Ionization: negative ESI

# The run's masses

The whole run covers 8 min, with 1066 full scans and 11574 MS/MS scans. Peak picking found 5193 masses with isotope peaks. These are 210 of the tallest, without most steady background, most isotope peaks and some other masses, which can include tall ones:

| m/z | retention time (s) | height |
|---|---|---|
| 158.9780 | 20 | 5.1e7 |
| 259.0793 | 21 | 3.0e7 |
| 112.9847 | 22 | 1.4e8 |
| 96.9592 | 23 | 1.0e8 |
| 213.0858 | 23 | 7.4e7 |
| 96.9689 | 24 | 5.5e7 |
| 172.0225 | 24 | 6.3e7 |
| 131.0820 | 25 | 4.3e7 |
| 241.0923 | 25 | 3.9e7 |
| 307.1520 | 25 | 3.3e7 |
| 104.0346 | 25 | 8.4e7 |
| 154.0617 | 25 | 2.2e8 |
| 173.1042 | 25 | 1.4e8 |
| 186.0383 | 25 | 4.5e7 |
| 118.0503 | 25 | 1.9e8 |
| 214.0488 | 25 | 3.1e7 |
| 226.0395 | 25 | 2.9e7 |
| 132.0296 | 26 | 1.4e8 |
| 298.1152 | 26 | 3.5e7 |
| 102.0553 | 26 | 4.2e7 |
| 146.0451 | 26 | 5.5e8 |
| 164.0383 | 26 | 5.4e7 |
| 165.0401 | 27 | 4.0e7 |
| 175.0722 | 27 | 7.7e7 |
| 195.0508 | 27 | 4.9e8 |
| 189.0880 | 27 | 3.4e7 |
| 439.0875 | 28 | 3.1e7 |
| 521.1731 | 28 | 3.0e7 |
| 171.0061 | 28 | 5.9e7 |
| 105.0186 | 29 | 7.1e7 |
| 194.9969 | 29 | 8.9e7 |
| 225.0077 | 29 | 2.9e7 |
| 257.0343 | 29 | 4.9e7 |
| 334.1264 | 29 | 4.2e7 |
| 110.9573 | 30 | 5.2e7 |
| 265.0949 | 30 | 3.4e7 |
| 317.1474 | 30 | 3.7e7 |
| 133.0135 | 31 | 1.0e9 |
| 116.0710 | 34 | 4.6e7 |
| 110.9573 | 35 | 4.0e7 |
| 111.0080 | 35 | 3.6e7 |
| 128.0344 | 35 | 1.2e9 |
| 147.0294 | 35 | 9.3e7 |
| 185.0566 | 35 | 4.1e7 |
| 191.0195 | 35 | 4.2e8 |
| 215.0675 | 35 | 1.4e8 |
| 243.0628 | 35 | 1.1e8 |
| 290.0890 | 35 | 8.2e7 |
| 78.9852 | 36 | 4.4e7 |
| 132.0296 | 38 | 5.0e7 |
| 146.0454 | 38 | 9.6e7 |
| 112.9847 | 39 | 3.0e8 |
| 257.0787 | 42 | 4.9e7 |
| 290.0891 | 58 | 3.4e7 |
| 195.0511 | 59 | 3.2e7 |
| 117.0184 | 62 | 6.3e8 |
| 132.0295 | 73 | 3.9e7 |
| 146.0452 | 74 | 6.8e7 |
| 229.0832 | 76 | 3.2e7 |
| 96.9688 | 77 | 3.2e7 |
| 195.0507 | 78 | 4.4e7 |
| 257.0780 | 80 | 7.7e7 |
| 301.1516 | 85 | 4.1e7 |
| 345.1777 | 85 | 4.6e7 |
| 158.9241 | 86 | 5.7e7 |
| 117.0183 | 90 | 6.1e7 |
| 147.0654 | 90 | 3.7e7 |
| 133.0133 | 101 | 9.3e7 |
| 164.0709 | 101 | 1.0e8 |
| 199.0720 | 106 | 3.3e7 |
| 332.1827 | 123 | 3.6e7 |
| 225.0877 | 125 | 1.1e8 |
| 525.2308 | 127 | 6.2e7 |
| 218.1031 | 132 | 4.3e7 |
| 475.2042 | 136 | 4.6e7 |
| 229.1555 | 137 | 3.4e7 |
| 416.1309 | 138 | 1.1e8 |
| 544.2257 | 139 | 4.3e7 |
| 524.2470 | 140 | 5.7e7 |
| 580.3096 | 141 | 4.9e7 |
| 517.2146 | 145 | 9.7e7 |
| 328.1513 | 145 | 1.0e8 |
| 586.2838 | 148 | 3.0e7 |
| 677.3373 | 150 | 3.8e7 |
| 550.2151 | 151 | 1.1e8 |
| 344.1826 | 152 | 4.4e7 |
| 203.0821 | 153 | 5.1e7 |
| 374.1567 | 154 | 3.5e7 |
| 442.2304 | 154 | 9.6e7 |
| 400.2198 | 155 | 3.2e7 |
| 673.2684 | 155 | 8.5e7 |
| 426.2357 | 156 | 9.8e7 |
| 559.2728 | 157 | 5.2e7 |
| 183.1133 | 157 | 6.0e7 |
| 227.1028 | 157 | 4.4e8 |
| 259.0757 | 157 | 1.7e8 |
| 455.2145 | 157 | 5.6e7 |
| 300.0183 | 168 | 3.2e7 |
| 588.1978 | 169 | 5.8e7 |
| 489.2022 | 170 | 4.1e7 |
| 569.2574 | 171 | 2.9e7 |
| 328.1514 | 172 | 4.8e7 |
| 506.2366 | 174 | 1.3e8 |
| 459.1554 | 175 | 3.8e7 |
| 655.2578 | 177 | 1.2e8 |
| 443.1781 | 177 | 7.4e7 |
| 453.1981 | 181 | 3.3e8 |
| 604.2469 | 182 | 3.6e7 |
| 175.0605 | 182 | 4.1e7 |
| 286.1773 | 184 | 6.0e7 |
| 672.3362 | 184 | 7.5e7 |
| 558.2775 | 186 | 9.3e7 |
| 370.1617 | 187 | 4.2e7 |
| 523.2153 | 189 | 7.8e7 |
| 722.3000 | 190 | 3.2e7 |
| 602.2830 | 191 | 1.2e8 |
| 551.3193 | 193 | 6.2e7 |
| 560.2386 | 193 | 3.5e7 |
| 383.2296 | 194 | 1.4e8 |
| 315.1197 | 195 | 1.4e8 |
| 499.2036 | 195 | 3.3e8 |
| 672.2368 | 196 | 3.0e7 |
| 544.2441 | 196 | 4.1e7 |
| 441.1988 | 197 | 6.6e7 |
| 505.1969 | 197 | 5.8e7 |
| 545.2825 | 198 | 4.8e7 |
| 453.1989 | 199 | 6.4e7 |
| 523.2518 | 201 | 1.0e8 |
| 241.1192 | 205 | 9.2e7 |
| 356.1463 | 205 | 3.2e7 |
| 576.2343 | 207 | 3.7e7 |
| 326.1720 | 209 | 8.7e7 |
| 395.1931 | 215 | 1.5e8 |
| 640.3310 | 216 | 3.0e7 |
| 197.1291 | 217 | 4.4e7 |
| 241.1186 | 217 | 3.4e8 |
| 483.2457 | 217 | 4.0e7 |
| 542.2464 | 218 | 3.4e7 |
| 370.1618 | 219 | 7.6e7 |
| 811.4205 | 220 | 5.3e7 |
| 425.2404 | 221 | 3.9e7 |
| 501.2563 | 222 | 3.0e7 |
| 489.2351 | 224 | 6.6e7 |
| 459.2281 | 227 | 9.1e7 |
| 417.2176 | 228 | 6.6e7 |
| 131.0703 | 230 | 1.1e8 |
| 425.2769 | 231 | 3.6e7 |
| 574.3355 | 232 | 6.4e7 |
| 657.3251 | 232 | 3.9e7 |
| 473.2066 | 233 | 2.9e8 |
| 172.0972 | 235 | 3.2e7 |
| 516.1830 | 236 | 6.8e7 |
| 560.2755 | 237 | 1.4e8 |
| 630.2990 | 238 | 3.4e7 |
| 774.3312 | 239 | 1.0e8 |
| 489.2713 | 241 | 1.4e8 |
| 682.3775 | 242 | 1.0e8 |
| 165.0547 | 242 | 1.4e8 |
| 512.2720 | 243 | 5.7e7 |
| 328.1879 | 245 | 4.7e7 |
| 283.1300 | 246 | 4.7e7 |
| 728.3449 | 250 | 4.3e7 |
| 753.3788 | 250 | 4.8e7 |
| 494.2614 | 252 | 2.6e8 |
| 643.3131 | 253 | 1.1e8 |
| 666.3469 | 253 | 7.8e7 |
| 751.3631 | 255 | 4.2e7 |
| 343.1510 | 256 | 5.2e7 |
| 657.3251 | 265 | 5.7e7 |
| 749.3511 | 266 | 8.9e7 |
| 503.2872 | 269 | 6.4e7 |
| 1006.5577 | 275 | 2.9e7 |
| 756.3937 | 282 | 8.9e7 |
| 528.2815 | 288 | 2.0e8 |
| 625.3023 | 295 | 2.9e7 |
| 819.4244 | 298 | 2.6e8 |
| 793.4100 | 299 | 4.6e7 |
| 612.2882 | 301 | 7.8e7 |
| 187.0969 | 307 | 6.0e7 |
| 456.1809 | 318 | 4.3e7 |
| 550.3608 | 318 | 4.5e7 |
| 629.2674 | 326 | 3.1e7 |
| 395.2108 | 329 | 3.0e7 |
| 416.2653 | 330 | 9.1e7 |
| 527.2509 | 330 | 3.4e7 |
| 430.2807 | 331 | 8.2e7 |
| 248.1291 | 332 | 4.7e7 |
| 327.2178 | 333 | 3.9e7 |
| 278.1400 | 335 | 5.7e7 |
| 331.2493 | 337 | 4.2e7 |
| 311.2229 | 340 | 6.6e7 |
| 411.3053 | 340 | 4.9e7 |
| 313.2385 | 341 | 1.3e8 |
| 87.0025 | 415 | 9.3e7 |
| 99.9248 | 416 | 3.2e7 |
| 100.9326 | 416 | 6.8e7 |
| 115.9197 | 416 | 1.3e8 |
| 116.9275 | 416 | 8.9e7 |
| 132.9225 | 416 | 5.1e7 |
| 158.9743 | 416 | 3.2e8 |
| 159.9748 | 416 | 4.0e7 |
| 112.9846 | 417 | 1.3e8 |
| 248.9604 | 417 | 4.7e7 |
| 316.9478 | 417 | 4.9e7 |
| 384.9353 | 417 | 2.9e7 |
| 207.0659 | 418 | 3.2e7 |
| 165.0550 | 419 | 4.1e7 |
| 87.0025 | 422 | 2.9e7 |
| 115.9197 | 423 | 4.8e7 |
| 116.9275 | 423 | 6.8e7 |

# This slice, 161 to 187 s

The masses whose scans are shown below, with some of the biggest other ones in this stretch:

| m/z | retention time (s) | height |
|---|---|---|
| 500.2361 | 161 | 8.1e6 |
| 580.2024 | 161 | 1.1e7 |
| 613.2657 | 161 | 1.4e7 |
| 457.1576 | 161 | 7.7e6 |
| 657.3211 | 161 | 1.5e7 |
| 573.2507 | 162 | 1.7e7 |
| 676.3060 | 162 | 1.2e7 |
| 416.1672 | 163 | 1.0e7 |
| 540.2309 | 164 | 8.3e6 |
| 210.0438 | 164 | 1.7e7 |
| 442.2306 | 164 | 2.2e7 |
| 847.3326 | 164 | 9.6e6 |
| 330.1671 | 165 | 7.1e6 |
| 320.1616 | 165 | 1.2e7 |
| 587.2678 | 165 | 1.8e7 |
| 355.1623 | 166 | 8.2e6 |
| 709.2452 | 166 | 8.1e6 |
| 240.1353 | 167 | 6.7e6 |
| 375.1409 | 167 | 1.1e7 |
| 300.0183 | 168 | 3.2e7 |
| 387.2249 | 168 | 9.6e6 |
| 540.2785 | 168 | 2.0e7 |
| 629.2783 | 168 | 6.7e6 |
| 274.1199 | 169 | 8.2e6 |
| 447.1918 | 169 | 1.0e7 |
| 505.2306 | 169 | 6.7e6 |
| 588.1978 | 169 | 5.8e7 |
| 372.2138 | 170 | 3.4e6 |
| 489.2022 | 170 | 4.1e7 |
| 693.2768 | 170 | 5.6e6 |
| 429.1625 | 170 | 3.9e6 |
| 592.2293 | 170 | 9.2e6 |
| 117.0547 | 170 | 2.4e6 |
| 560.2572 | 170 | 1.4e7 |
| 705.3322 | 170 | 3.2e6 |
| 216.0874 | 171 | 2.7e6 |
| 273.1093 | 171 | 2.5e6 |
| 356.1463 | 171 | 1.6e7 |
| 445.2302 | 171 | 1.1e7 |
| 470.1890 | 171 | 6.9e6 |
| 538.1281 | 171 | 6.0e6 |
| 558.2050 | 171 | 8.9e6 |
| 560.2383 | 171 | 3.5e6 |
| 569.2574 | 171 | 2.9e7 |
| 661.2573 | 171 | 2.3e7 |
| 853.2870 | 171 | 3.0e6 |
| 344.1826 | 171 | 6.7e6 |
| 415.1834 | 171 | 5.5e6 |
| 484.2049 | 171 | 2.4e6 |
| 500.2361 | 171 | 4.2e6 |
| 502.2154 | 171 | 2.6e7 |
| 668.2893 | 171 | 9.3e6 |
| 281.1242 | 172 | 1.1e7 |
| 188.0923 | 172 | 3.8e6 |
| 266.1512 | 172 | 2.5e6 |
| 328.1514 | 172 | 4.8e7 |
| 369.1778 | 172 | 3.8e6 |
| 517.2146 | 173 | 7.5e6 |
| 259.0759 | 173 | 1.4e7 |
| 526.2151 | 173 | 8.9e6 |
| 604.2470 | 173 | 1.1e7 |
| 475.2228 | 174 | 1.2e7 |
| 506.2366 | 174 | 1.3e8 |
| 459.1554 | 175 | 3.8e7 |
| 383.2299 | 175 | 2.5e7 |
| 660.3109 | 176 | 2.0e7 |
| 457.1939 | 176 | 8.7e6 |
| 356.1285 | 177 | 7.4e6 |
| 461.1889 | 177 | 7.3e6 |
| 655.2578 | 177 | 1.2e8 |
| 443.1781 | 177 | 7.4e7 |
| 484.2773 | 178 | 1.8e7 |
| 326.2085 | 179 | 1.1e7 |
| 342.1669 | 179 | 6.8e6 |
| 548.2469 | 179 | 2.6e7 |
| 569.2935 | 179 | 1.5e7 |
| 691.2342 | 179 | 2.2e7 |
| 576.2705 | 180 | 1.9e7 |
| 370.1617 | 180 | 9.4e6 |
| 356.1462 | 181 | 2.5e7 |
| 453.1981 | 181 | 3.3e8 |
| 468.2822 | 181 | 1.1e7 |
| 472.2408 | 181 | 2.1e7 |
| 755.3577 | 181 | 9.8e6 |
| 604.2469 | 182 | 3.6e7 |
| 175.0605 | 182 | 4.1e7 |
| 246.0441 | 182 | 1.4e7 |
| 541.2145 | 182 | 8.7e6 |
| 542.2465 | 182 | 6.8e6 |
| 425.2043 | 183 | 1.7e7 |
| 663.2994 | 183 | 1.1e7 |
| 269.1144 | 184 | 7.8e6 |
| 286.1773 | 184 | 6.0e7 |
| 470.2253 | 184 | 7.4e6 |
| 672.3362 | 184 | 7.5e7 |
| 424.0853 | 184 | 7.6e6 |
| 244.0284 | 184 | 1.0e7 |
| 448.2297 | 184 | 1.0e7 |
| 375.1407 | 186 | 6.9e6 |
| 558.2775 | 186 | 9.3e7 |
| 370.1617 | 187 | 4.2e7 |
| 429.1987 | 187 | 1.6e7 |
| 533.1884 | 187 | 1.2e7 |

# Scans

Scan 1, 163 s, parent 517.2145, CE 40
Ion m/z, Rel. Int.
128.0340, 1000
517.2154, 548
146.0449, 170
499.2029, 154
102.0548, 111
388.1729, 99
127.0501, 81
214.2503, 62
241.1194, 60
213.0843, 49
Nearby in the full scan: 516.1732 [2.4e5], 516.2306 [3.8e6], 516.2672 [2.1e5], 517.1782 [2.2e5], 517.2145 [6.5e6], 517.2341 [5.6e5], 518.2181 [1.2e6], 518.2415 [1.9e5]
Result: C21H33N4O11-; most likely C21H34N4O11 as [M-H]-. No structure assigned.
Assigned peaks:
  517.2154 C21H33N4O11- (precursor)
  499.2029 C21H31N4O10- (loss of H2O)
  146.0449 C5H8NO4-
  128.0340 C5H6NO3-
  127.0501 C5H7N2O2-
  102.0548 C4H8NO2-

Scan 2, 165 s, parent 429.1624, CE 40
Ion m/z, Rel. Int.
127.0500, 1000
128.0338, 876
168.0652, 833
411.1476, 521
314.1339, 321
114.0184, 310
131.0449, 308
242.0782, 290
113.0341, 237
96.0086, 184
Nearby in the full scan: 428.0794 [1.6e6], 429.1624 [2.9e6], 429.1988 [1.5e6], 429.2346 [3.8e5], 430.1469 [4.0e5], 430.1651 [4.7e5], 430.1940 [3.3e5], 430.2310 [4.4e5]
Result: Losses from the precursor: H2O to 411.1476. By mass alone: 114.0184 C4H4NO3-, 113.0341 C4H5N2O2-, 96.0086 C4H2NO2-. Formula candidates: C17H25N4O9-, score 0.22. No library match.

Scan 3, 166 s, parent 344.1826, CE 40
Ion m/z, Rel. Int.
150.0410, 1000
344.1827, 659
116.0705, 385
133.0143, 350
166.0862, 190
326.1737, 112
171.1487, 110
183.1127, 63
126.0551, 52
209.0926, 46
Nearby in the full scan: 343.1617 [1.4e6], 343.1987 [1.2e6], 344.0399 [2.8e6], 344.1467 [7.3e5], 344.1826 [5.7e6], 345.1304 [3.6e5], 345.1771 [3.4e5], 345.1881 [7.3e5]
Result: Tentatively Glu-Val-Val, CC(C)C(NC(=O)C(NC(=O)C(N)CCC(=O)O)C(C)C)C(=O)O or a related isomer (C15H27N3O6, [M-H]-).
Structure candidates for C15H27N3O6 [M-H]-, most likely first:
  Glu-Val-Val, CC(C)C(NC(=O)C(NC(=O)C(N)CCC(=O)O)C(C)C)C(=O)O: 0.32
  other: 0.68
Assigned peaks:
  344.1827 C15H26N3O6- (precursor)
  209.0926 C10H13N2O3-
  183.1127 C9H15N2O2-
  171.1487 C9H19N2O-
  166.0862 C9H12NO2-
  133.0143 C4H5O5-
  126.0551 C6H8NO2-
  116.0705 C5H10NO2-

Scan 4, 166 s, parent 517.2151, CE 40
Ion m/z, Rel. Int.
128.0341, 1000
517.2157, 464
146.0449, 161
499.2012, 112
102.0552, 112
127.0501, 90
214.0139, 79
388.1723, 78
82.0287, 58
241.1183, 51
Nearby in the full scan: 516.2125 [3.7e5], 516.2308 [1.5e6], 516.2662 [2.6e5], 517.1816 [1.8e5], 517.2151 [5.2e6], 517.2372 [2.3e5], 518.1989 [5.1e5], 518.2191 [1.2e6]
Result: C21H33N4O11-; most likely C21H34N4O11 as [M-H]-. No structure assigned. Likely class: Polypeptides.
Assigned peaks:
  517.2157 C21H33N4O11- (precursor)
  499.2012 C21H31N4O10- (loss of H2O)
  241.1183 C11H17N2O4-
  146.0449 C5H8NO4-
  128.0341 C5H6NO3-
  127.0501 C5H7N2O2-
  102.0552 C4H8NO2-
  82.0287 C4H4NO-

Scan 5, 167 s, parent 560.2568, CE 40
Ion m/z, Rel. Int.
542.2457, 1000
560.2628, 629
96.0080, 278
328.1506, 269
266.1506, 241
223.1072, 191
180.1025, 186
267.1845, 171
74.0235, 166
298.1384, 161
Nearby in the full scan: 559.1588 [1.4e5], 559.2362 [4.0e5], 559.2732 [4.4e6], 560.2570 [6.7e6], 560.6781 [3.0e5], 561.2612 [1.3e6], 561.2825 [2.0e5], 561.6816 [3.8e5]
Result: Losses from the precursor: H2O to 542.2457. By mass alone: 96.0080 C4H2NO2-, 74.0235 C2H4NO2-. No confident formula. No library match.

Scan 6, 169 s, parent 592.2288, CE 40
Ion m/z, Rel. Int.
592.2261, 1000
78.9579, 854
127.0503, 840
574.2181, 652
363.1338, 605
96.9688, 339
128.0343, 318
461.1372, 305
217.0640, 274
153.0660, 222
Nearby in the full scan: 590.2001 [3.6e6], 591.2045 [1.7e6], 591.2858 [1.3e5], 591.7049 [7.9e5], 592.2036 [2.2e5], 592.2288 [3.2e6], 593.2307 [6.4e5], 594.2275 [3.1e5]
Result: By mass alone: 128.0343 C5H6NO3-. No confident formula. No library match.

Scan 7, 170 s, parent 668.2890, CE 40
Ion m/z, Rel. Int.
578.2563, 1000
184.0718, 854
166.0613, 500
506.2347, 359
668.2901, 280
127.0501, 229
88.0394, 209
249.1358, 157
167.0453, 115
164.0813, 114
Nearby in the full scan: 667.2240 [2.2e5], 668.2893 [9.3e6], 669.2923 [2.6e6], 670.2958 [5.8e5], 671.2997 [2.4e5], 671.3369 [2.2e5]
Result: Losses from the precursor: C6H10O5 to 506.2347. By mass alone: 88.0394 C3H6NO2-. No confident formula. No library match.

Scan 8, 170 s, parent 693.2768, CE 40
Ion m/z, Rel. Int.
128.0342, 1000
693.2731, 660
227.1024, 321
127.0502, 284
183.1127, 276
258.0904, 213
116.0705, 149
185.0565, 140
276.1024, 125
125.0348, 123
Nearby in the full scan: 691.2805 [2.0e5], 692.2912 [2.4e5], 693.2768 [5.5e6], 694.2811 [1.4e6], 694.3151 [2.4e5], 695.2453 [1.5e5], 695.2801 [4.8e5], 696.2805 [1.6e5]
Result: By mass alone: 128.0342 C5H6NO3-, 116.0705 C5H10NO2-. Formula candidates: C35H41N4O11-, score 0.17. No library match.

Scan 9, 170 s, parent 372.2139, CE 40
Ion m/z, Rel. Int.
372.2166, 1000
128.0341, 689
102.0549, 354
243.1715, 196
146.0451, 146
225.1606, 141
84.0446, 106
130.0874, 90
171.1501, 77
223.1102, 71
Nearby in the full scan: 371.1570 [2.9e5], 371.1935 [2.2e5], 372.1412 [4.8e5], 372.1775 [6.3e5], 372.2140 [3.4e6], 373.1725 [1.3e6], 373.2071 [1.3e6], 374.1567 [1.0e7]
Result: Losses from the precursor: C5H7NO3 to 243.1715. By mass alone: 171.1501 C9H19N2O-, 130.0874 C6H12NO2-, 128.0341 C5H6NO3-, 102.0549 C4H8NO2-, 84.0446 C4H6NO-. No confident formula. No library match.

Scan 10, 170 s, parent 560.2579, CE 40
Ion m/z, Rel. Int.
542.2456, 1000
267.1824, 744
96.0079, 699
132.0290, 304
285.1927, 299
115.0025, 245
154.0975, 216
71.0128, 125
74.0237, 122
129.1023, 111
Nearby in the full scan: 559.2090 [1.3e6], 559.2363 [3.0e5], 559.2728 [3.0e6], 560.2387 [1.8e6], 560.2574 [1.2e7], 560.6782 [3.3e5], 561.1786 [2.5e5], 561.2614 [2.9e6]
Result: Losses from the precursor: H2O to 542.2456. By mass alone: 115.0025 C4H3O4-, 74.0237 C2H4NO2-, 71.0128 C3H3O2-. Formula candidates: C28H38N3O9-, score 0.13. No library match.

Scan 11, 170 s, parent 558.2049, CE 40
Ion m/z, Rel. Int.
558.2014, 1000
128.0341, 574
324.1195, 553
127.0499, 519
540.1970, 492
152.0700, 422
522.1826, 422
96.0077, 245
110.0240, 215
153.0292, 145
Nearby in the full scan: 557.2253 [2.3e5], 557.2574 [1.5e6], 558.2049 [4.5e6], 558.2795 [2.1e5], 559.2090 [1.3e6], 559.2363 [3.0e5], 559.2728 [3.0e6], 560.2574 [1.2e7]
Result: Losses from the precursor: 2 H2O to 522.1826. By mass alone: 128.0341 C5H6NO3-, 110.0240 C5H4NO2-. No confident formula. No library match.

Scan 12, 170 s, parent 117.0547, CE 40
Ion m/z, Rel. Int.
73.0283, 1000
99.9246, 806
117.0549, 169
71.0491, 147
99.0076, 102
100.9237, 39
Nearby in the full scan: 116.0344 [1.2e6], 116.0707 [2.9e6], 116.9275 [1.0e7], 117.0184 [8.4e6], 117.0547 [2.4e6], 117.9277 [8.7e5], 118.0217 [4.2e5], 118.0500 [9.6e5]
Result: By mass alone: 73.0283 C3H5O2-. No confident formula. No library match. The spectrum may be mixed.

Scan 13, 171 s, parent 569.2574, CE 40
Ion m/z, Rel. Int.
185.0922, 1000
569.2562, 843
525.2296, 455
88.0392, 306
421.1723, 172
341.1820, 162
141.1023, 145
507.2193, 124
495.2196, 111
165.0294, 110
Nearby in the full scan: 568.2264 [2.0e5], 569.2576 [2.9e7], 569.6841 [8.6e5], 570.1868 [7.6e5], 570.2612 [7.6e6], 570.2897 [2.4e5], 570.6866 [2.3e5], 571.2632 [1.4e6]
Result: C24H37N6O10-; most likely C12H19N3O5 as [2M-H]-. No structure assigned. This ion alone may not settle the call.
Assigned peaks:
  569.2562 C24H37N6O10- (precursor)
  525.2296 C22H33N6O9- (loss of C2H4O)
  507.2193 C22H31N6O8- (loss of C2H6O2)
  495.2196 C21H31N6O8- (loss of C3H6O2)
  185.0922 C8H13N2O3-
  165.0294 C7H5N2O3-
  141.1023 C7H13N2O-
  88.0392 C3H6NO2-

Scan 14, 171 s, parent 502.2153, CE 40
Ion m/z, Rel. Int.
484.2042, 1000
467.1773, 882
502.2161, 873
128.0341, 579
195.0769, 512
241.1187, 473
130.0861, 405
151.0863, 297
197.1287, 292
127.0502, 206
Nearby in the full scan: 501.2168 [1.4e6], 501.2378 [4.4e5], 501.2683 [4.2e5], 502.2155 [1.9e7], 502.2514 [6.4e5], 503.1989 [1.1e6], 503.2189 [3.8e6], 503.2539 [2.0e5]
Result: Losses from the precursor: H2O to 484.2042, H2O + NH3 to 467.1773. By mass alone: 128.0341 C5H6NO3-. Formula candidates: C25H32N3O8-, score 0.10. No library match.

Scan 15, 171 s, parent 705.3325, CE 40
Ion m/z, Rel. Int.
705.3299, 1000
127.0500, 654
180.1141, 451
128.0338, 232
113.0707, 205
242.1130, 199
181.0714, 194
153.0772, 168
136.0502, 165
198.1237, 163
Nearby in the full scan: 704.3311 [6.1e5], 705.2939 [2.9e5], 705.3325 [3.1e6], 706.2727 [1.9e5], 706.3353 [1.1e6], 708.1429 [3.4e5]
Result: No confident formula. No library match.

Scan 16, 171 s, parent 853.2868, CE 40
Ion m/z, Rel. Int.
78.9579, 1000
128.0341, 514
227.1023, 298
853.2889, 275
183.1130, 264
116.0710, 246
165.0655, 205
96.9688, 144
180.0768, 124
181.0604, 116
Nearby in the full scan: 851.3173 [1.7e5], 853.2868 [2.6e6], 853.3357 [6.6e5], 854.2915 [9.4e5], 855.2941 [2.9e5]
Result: By mass alone: 128.0341 C5H6NO3-, 116.0710 C5H10NO2-. No confident formula. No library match.

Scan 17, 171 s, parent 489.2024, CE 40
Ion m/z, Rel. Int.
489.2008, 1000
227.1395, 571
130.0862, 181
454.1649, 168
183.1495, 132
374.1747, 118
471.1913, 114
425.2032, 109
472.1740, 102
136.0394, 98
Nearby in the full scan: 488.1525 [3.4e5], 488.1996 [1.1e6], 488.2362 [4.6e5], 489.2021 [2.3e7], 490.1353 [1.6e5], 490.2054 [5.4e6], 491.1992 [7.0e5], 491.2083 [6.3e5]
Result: C20H33N4O8S-; most likely C20H34N4O8S as [M-H]-. No structure assigned. Likely class: Polypeptides.
Assigned peaks:
  489.2008 C20H33N4O8S- (precursor)
  472.1740 C20H30N3O8S- (loss of NH3)
  471.1913 C20H31N4O7S- (loss of H2O)
  454.1649 C20H28N3O7S- (loss of H2O + NH3)
  227.1395 C11H19N2O3-
  183.1495 C10H19N2O-
  136.0394 C7H6NO2-
  130.0862 C6H12NO2-

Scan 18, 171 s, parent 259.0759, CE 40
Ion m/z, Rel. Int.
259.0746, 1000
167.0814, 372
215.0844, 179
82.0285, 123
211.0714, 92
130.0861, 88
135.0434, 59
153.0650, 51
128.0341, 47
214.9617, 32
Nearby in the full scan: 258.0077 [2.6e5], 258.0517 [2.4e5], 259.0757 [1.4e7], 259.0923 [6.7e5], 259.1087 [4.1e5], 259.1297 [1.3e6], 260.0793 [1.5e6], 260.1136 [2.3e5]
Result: Ion formula C10H15N2O4S-; adduct and structure open.
Assigned peaks:
  259.0746 C10H15N2O4S- (precursor)
  215.0844 C9H15N2O2S- (loss of CO2)
  211.0714 C9H11N2O4- (loss of CH4S)
  167.0814 C8H11N2O2- (loss of C2H4O2S)
  153.0650 C7H9N2O2-
  135.0434 C8H7O2-
  130.0861 C6H12NO2-
  128.0341 C5H6NO3-
  82.0285 C4H4NO-

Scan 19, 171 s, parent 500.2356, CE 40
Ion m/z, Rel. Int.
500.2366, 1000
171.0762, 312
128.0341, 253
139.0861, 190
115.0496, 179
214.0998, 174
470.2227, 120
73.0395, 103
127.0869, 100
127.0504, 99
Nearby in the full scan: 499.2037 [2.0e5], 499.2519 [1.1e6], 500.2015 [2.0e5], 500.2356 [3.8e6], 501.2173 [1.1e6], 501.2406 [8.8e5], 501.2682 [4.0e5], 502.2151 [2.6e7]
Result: Losses from the precursor: CH2O to 470.2227. By mass alone: 128.0341 C5H6NO3-, 115.0496 C4H7N2O2-, 73.0395 C2H5N2O-. Formula candidates: C21H34N5O9-, score 0.15. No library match.

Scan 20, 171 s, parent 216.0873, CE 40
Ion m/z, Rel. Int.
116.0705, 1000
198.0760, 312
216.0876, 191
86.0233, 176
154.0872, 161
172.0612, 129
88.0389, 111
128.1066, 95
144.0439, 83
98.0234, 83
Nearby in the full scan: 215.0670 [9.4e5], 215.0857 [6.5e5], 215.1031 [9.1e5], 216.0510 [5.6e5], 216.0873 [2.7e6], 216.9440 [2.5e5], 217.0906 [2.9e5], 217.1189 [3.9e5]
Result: C9H14NO5-; most likely C9H15NO5 as [M-H]-. No structure assigned.
Structure candidates for C9H15NO5 [M-H]-, most likely first:
  2-(3-carboxypropanoylamino)-3-methylbutanoic acid, CC(C)C(NC(=O)CCC(=O)O)C(=O)O: 0.49
  other: 0.51
Assigned peaks:
  216.0876 C9H14NO5- (precursor)
  198.0760 C9H12NO4- (loss of H2O)
  172.0612 C7H10NO4- (loss of C2H4O)
  154.0872 C8H12NO2- (loss of CH2O3)
  144.0439 C9H6NO-
  128.1066 C7H14NO- (loss of C2O4)
  116.0705 C5H10NO2-
  98.0234 C4H4NO2-
  88.0389 C3H6NO2-
  86.0233 C3H4NO2-

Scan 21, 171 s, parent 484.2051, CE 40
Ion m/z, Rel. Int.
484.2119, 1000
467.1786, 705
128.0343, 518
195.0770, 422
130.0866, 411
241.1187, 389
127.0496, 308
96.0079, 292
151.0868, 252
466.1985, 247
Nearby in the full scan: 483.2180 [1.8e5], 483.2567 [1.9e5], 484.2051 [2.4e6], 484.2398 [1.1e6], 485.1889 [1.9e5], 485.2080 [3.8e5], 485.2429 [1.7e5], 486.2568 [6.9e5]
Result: By mass alone: 128.0343 C5H6NO3-. Formula candidates: C25H30N3O7-, score 0.35. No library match.

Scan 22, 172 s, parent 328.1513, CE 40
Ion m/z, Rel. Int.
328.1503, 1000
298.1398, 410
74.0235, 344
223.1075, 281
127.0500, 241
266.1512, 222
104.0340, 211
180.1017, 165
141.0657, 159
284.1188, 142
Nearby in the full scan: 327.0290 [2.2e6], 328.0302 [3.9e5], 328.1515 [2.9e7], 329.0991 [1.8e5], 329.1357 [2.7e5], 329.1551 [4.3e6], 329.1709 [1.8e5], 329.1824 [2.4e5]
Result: C14H22N3O6-; most likely C14H23N3O6 as [M-H]-. No structure assigned.
Assigned peaks:
  328.1503 C14H22N3O6- (precursor)
  298.1398 C13H20N3O5- (loss of CH2O)
  223.1075 C11H15N2O3-
  180.1017 C10H14NO2-
  141.0657 C6H9N2O2-
  127.0500 C5H7N2O2-
  104.0340 C3H6NO3-
  74.0235 C2H4NO2-

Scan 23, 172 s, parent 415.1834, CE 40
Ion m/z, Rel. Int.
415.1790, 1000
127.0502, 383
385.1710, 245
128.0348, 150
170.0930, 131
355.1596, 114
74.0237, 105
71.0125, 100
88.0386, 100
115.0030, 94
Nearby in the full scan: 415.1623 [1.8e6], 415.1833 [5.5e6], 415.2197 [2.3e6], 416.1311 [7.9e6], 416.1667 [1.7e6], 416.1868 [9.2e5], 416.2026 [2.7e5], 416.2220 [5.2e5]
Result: Ion formula C17H27N4O8-; adduct and structure open. This ion alone may not settle the call.
Assigned peaks:
  415.1790 C17H27N4O8- (precursor)
  385.1710 C16H25N4O7- (loss of CH2O)
  355.1596 C15H23N4O6- (loss of C2H4O2)
  170.0930 C7H12N3O2-
  128.0348 C5H6NO3-
  127.0502 C5H7N2O2-
  115.0030 C4H3O4-
  88.0386 C3H6NO2-
  74.0237 C2H4NO2-
  71.0125 C3H3O2-

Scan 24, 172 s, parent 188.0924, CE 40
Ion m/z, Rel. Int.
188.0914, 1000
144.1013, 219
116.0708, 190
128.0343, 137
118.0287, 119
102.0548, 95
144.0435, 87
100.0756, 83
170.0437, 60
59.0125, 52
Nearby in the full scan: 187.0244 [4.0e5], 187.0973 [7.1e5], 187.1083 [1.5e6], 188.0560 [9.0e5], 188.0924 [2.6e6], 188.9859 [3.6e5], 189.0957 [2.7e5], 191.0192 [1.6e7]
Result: Ion formula C8H14NO4-; adduct and structure open.
Assigned peaks:
  188.0914 C8H14NO4- (precursor)
  144.1013 C7H14NO2- (loss of CO2)
  128.0343 C5H6NO3- (loss of C3H8O)
  118.0287 C7H4NO-
  116.0708 C5H10NO2- (loss of C3H4O2)
  102.0548 C4H8NO2- (loss of C4H6O2)
  100.0756 C5H10NO- (loss of C3H4O3)
  59.0125 C2H3O2-

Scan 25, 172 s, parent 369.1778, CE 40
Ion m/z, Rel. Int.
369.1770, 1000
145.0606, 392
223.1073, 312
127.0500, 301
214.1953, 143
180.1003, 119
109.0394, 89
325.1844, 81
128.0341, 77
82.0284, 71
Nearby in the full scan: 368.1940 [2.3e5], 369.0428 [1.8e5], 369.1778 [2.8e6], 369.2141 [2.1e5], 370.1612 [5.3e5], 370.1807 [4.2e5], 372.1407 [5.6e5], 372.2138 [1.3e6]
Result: C16H25N4O6-; most likely C16H26N4O6 as [M-H]-. No structure assigned.
Assigned peaks:
  369.1770 C16H25N4O6- (precursor)
  325.1844 C15H25N4O4- (loss of CO2)
  223.1073 C11H15N2O3-
  145.0606 C5H9N2O3-
  128.0341 C5H6NO3-
  127.0500 C5H7N2O2-
  109.0394 C5H5N2O-
  82.0284 C4H4NO-

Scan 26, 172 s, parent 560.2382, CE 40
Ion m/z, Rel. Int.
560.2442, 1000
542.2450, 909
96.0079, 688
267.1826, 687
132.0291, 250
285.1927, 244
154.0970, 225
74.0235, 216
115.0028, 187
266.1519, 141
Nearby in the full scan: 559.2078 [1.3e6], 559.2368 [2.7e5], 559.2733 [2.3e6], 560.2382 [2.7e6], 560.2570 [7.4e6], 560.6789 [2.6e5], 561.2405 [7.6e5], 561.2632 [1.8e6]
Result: By mass alone: 115.0028 C4H3O4-, 96.0079 C4H2NO2-, 74.0235 C2H4NO2-. No confident formula. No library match. The spectrum may be mixed.

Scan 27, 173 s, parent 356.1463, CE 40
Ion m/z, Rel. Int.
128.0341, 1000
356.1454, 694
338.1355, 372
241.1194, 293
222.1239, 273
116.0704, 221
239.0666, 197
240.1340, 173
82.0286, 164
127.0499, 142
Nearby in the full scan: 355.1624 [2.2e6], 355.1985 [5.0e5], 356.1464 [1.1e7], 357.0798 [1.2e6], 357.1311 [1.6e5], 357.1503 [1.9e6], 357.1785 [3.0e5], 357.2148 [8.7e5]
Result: C15H22N3O7-; most likely C15H23N3O7 as [M-H]-. No structure assigned.
Assigned peaks:
  356.1454 C15H22N3O7- (precursor)
  338.1355 C15H20N3O6- (loss of H2O)
  240.1340 C11H18N3O3-
  239.0666 C10H11N2O5-
  222.1239 C11H16N3O2-
  128.0341 C5H6NO3-
  127.0499 C5H7N2O2-
  116.0704 C5H10NO2-
  82.0286 C4H4NO-

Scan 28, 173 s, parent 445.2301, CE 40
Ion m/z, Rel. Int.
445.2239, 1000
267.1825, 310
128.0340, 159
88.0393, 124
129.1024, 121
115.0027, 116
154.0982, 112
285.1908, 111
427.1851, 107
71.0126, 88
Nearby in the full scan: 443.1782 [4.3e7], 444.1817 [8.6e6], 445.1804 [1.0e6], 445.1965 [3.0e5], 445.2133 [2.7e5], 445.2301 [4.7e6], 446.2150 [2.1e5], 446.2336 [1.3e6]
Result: By mass alone: 128.0340 C5H6NO3-, 115.0027 C4H3O4-, 88.0393 C3H6NO2-, 71.0126 C3H3O2-. No confident formula. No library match.

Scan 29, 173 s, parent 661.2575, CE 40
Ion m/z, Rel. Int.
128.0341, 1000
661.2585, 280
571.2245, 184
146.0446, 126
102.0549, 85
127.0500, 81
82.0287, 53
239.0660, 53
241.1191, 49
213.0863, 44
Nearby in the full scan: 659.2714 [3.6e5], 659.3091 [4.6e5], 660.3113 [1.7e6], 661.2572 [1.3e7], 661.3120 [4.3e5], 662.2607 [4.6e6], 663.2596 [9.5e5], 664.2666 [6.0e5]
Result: By mass alone: 128.0341 C5H6NO3-, 102.0549 C4H8NO2-. Formula candidates: C32H41N2O13-, score 0.11; C39H37N2O8-, score 0.10. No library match.

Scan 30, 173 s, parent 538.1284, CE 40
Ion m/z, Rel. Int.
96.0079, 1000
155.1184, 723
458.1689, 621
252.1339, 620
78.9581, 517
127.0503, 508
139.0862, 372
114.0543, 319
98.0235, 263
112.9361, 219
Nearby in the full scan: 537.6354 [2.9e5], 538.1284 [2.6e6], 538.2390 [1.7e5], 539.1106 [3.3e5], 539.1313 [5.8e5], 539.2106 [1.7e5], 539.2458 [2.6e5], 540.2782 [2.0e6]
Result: Losses from the precursor: SO3 to 458.1689. By mass alone: 155.1184 C8H15N2O-. Formula candidates: C18H28N5O10S2-, score 0.17. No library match.

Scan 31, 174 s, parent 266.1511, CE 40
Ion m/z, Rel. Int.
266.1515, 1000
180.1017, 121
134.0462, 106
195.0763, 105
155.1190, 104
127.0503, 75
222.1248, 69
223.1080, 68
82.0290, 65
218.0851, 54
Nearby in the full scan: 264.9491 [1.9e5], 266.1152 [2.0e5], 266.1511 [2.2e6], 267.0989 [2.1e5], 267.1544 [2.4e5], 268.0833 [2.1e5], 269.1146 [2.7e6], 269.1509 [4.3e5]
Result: Formula candidates: C13H20N3O3-, score 0.80. Top candidate: [M-H]- of C13H21N3O3. Assuming C13H20N3O3-: fragments: 223.1080 C11H15N2O3-, 195.0763 C9H11N2O3-, 180.1017 C10H14NO2-, 155.1190 C8H15N2O-, 127.0503 C5H7N2O2-, 82.0290 C4H4NO-. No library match.

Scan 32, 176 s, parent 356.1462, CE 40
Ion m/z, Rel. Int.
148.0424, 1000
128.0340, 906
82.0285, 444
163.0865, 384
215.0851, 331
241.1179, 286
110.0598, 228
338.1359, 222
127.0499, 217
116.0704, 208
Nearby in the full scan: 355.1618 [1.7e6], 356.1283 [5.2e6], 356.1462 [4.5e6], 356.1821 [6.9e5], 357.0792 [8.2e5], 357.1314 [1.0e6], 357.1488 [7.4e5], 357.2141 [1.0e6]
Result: C15H22N3O7-; most likely C15H23N3O7 as [M-H]-. No structure assigned. A better scan would help confirm this. The spectrum may be mixed.
Assigned peaks:
  241.1179 C11H17N2O4-
  215.0851 C5H15N2O7-
  163.0865 C9H11N2O-
  128.0340 C5H6NO3-
  127.0499 C5H7N2O2-
  116.0704 C5H10NO2-
  110.0598 C6H8NO-
  82.0285 C4H4NO-

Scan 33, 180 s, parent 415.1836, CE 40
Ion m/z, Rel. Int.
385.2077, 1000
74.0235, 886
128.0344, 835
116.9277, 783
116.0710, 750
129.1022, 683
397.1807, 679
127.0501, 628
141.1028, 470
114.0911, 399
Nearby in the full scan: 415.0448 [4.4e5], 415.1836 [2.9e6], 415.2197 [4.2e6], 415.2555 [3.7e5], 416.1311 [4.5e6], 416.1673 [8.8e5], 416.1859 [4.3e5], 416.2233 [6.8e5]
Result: By mass alone: 128.0344 C5H6NO3-, 116.0710 C5H10NO2-, 74.0235 C2H4NO2-. No confident formula. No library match. The spectrum may be mixed.

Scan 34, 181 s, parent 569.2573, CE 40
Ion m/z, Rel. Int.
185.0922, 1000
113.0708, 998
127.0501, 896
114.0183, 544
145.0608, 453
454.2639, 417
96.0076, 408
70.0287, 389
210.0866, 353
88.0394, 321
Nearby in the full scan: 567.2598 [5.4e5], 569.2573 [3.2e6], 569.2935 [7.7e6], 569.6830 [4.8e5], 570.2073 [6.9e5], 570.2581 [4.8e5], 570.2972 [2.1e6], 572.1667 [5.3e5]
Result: By mass alone: 114.0183 C4H4NO3-, 113.0708 C5H9N2O-, 88.0394 C3H6NO2-, 70.0287 C3H4NO-. No confident formula. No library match. The spectrum may be mixed.

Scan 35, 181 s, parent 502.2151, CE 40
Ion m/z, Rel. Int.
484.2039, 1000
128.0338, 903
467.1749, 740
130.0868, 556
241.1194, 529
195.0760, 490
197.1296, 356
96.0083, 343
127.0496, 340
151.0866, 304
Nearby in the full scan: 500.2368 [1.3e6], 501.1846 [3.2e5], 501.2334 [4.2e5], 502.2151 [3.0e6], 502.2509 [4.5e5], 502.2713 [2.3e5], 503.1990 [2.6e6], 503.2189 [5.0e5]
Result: Losses from the precursor: H2O to 484.2039, H2O + NH3 to 467.1749. By mass alone: 96.0083 C4H2NO2-. No confident formula. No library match.

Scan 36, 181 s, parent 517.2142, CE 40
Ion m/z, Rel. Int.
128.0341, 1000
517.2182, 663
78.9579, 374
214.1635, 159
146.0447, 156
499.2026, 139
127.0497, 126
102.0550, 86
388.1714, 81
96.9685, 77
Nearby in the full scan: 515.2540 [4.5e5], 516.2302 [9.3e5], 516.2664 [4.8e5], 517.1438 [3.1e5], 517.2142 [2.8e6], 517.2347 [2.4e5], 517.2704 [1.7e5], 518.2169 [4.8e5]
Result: Losses from the precursor: H2O to 499.2026. By mass alone: 128.0341 C5H6NO3-, 102.0550 C4H8NO2-. No confident formula. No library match.

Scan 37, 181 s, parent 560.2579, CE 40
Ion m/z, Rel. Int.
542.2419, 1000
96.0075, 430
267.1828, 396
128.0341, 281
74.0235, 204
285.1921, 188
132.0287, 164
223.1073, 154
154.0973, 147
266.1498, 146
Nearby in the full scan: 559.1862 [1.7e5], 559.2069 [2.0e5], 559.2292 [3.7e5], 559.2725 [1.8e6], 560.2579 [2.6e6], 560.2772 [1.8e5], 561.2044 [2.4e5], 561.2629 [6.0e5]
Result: Losses from the precursor: H2O to 542.2419. By mass alone: 128.0341 C5H6NO3-, 74.0235 C2H4NO2-. No confident formula. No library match.

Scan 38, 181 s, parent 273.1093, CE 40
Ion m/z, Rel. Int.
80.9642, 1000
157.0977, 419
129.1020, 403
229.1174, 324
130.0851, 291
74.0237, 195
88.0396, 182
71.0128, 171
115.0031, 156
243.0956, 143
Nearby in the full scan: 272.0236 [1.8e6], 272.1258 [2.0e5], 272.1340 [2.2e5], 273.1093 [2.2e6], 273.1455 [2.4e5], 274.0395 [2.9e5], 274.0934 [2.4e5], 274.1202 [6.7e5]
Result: Losses from the precursor: CH2O to 243.0956, CO2 to 229.1174. By mass alone: 115.0031 C4H3O4-, 88.0396 C3H6NO2-, 74.0237 C2H4NO2-, 71.0128 C3H3O2-. No confident formula. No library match.

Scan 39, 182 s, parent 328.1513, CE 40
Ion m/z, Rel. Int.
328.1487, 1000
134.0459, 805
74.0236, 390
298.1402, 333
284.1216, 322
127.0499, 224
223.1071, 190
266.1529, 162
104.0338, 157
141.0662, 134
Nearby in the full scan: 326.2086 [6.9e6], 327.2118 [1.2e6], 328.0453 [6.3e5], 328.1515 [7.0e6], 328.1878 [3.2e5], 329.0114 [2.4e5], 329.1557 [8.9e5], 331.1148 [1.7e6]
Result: C14H22N3O6-; most likely C14H23N3O6 as [M-H]-. No structure assigned.
Assigned peaks:
  328.1487 C14H22N3O6- (precursor)
  298.1402 C13H20N3O5- (loss of CH2O)
  284.1216 C12H18N3O5- (loss of C2H4O)
  223.1071 C11H15N2O3-
  141.0662 C6H9N2O2-
  134.0459 C4H8NO4-
  127.0499 C5H7N2O2-
  104.0338 C3H6NO3-
  74.0236 C2H4NO2-

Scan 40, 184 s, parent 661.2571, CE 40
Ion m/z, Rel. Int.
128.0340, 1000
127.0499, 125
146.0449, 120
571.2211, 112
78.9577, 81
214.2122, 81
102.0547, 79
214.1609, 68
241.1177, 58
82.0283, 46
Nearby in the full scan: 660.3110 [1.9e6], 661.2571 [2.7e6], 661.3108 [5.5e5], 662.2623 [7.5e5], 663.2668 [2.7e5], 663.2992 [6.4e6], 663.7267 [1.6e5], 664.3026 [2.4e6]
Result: By mass alone: 128.0340 C5H6NO3-, 102.0547 C4H8NO2-. Formula candidates: C25H46N2O16P-, score 0.16. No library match.

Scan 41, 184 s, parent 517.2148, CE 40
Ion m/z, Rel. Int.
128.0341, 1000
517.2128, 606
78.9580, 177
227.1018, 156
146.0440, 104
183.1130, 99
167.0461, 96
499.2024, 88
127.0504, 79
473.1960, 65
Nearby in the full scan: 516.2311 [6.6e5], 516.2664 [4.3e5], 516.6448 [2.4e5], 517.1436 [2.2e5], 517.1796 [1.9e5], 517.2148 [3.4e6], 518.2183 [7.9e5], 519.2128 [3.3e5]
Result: Ion formula C21H33N4O11-; adduct and structure open.
Assigned peaks:
  517.2128 C21H33N4O11- (precursor)
  499.2024 C21H31N4O10- (loss of H2O)
  227.1018 C10H15N2O4-
  183.1130 C9H15N2O2-
  167.0461 C7H7N2O3-
  146.0440 C5H8NO4-
  128.0341 C5H6NO3-
  127.0504 C5H7N2O2-

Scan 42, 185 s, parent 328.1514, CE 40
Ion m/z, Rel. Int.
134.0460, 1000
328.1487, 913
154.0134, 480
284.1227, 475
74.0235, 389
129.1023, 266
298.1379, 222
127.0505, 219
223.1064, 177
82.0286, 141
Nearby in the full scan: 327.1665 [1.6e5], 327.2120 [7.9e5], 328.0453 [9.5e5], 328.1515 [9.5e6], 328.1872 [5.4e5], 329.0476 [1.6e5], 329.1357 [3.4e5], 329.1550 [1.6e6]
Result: C14H22N3O6-; most likely C14H23N3O6 as [M-H]-. No structure assigned. A better scan would help confirm this.
Assigned peaks:
  328.1487 C14H22N3O6- (precursor)
  298.1379 C13H20N3O5- (loss of CH2O)
  284.1227 C12H18N3O5- (loss of C2H4O)
  223.1064 C11H15N2O3-
  154.0134 C6H4NO4-
  134.0460 C4H8NO4-
  129.1023 C6H13N2O-
  127.0505 C5H7N2O2-
  82.0286 C4H4NO-
  74.0235 C2H4NO2-

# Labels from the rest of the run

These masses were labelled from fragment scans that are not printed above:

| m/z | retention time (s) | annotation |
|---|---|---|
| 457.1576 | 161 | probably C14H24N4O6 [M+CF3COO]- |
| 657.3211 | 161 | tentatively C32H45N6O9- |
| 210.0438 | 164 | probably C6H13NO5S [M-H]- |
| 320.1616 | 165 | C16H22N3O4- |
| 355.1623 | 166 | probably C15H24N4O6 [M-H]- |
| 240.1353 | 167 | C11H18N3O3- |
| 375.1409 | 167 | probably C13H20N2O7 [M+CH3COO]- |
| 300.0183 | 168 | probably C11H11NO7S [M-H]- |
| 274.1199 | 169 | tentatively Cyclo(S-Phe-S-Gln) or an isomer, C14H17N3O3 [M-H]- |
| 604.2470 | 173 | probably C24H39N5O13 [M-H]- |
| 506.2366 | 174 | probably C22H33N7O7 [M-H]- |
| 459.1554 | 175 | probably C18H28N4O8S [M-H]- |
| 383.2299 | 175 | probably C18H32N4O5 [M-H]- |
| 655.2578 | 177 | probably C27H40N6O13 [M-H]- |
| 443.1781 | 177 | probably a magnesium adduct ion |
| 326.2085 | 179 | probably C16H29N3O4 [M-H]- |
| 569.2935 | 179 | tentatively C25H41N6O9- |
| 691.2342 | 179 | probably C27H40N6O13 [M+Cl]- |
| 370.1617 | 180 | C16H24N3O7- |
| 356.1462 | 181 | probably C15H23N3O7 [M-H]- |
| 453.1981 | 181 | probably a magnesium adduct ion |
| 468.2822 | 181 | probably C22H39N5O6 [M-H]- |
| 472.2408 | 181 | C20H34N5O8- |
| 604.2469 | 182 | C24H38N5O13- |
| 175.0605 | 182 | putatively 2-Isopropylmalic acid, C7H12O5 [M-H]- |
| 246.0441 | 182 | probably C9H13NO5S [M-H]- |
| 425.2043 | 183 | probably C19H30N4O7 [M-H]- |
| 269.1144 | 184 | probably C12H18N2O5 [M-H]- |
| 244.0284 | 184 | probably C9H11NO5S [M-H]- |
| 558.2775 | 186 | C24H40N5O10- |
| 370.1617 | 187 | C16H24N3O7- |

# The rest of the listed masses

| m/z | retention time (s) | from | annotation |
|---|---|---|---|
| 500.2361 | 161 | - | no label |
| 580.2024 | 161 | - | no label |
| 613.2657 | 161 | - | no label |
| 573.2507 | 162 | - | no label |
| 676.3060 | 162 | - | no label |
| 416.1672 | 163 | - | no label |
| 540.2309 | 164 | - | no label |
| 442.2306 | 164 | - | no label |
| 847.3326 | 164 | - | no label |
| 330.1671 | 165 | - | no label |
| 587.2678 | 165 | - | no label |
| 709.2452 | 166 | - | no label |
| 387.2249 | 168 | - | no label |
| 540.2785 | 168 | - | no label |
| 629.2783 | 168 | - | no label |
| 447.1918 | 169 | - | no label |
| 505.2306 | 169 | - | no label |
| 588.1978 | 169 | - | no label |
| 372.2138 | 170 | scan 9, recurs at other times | no label (perhaps background, or a peak's tail) |
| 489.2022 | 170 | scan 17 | probably C20H34N4O8S [M-H]- |
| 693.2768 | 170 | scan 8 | no label |
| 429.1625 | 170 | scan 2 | no label |
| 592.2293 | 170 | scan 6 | no label |
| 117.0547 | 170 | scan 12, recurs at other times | no label (perhaps background, or a peak's tail) |
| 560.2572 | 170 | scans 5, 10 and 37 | no label |
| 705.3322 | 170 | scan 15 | no label |
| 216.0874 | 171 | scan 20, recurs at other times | probably C9H15NO5 [M-H]- (perhaps background, or a peak's tail) |
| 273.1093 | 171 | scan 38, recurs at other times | no label (perhaps background, or a peak's tail) |
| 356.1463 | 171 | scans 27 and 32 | probably C15H23N3O7 [M-H]- |
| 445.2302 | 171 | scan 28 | no label |
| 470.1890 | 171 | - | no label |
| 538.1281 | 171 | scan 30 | no label |
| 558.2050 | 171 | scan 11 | no label |
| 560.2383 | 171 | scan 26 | no label |
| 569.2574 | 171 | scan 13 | probably C12H19N3O5 [2M-H]- |
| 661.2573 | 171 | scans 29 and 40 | no label |
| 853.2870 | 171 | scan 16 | no label |
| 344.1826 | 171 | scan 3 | tentatively Glu-Val-Val or an isomer, C15H27N3O6 [M-H]- |
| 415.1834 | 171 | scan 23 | probably C17H27N4O8- |
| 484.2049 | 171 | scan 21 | no label |
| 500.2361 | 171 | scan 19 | no label |
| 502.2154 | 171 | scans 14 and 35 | no label |
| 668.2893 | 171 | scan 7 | no label |
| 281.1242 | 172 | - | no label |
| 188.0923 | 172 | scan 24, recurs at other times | C8H14NO4- (perhaps background, or a peak's tail) |
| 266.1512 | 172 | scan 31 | no label |
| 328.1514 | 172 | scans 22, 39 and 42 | probably C14H23N3O6 [M-H]- |
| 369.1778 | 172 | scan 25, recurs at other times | probably C16H26N4O6 [M-H]- (perhaps background, or a peak's tail) |
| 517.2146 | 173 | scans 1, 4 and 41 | probably C21H34N4O11 [M-H]- |
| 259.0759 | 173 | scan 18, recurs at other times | C10H15N2O4S- (perhaps background, or a peak's tail) |
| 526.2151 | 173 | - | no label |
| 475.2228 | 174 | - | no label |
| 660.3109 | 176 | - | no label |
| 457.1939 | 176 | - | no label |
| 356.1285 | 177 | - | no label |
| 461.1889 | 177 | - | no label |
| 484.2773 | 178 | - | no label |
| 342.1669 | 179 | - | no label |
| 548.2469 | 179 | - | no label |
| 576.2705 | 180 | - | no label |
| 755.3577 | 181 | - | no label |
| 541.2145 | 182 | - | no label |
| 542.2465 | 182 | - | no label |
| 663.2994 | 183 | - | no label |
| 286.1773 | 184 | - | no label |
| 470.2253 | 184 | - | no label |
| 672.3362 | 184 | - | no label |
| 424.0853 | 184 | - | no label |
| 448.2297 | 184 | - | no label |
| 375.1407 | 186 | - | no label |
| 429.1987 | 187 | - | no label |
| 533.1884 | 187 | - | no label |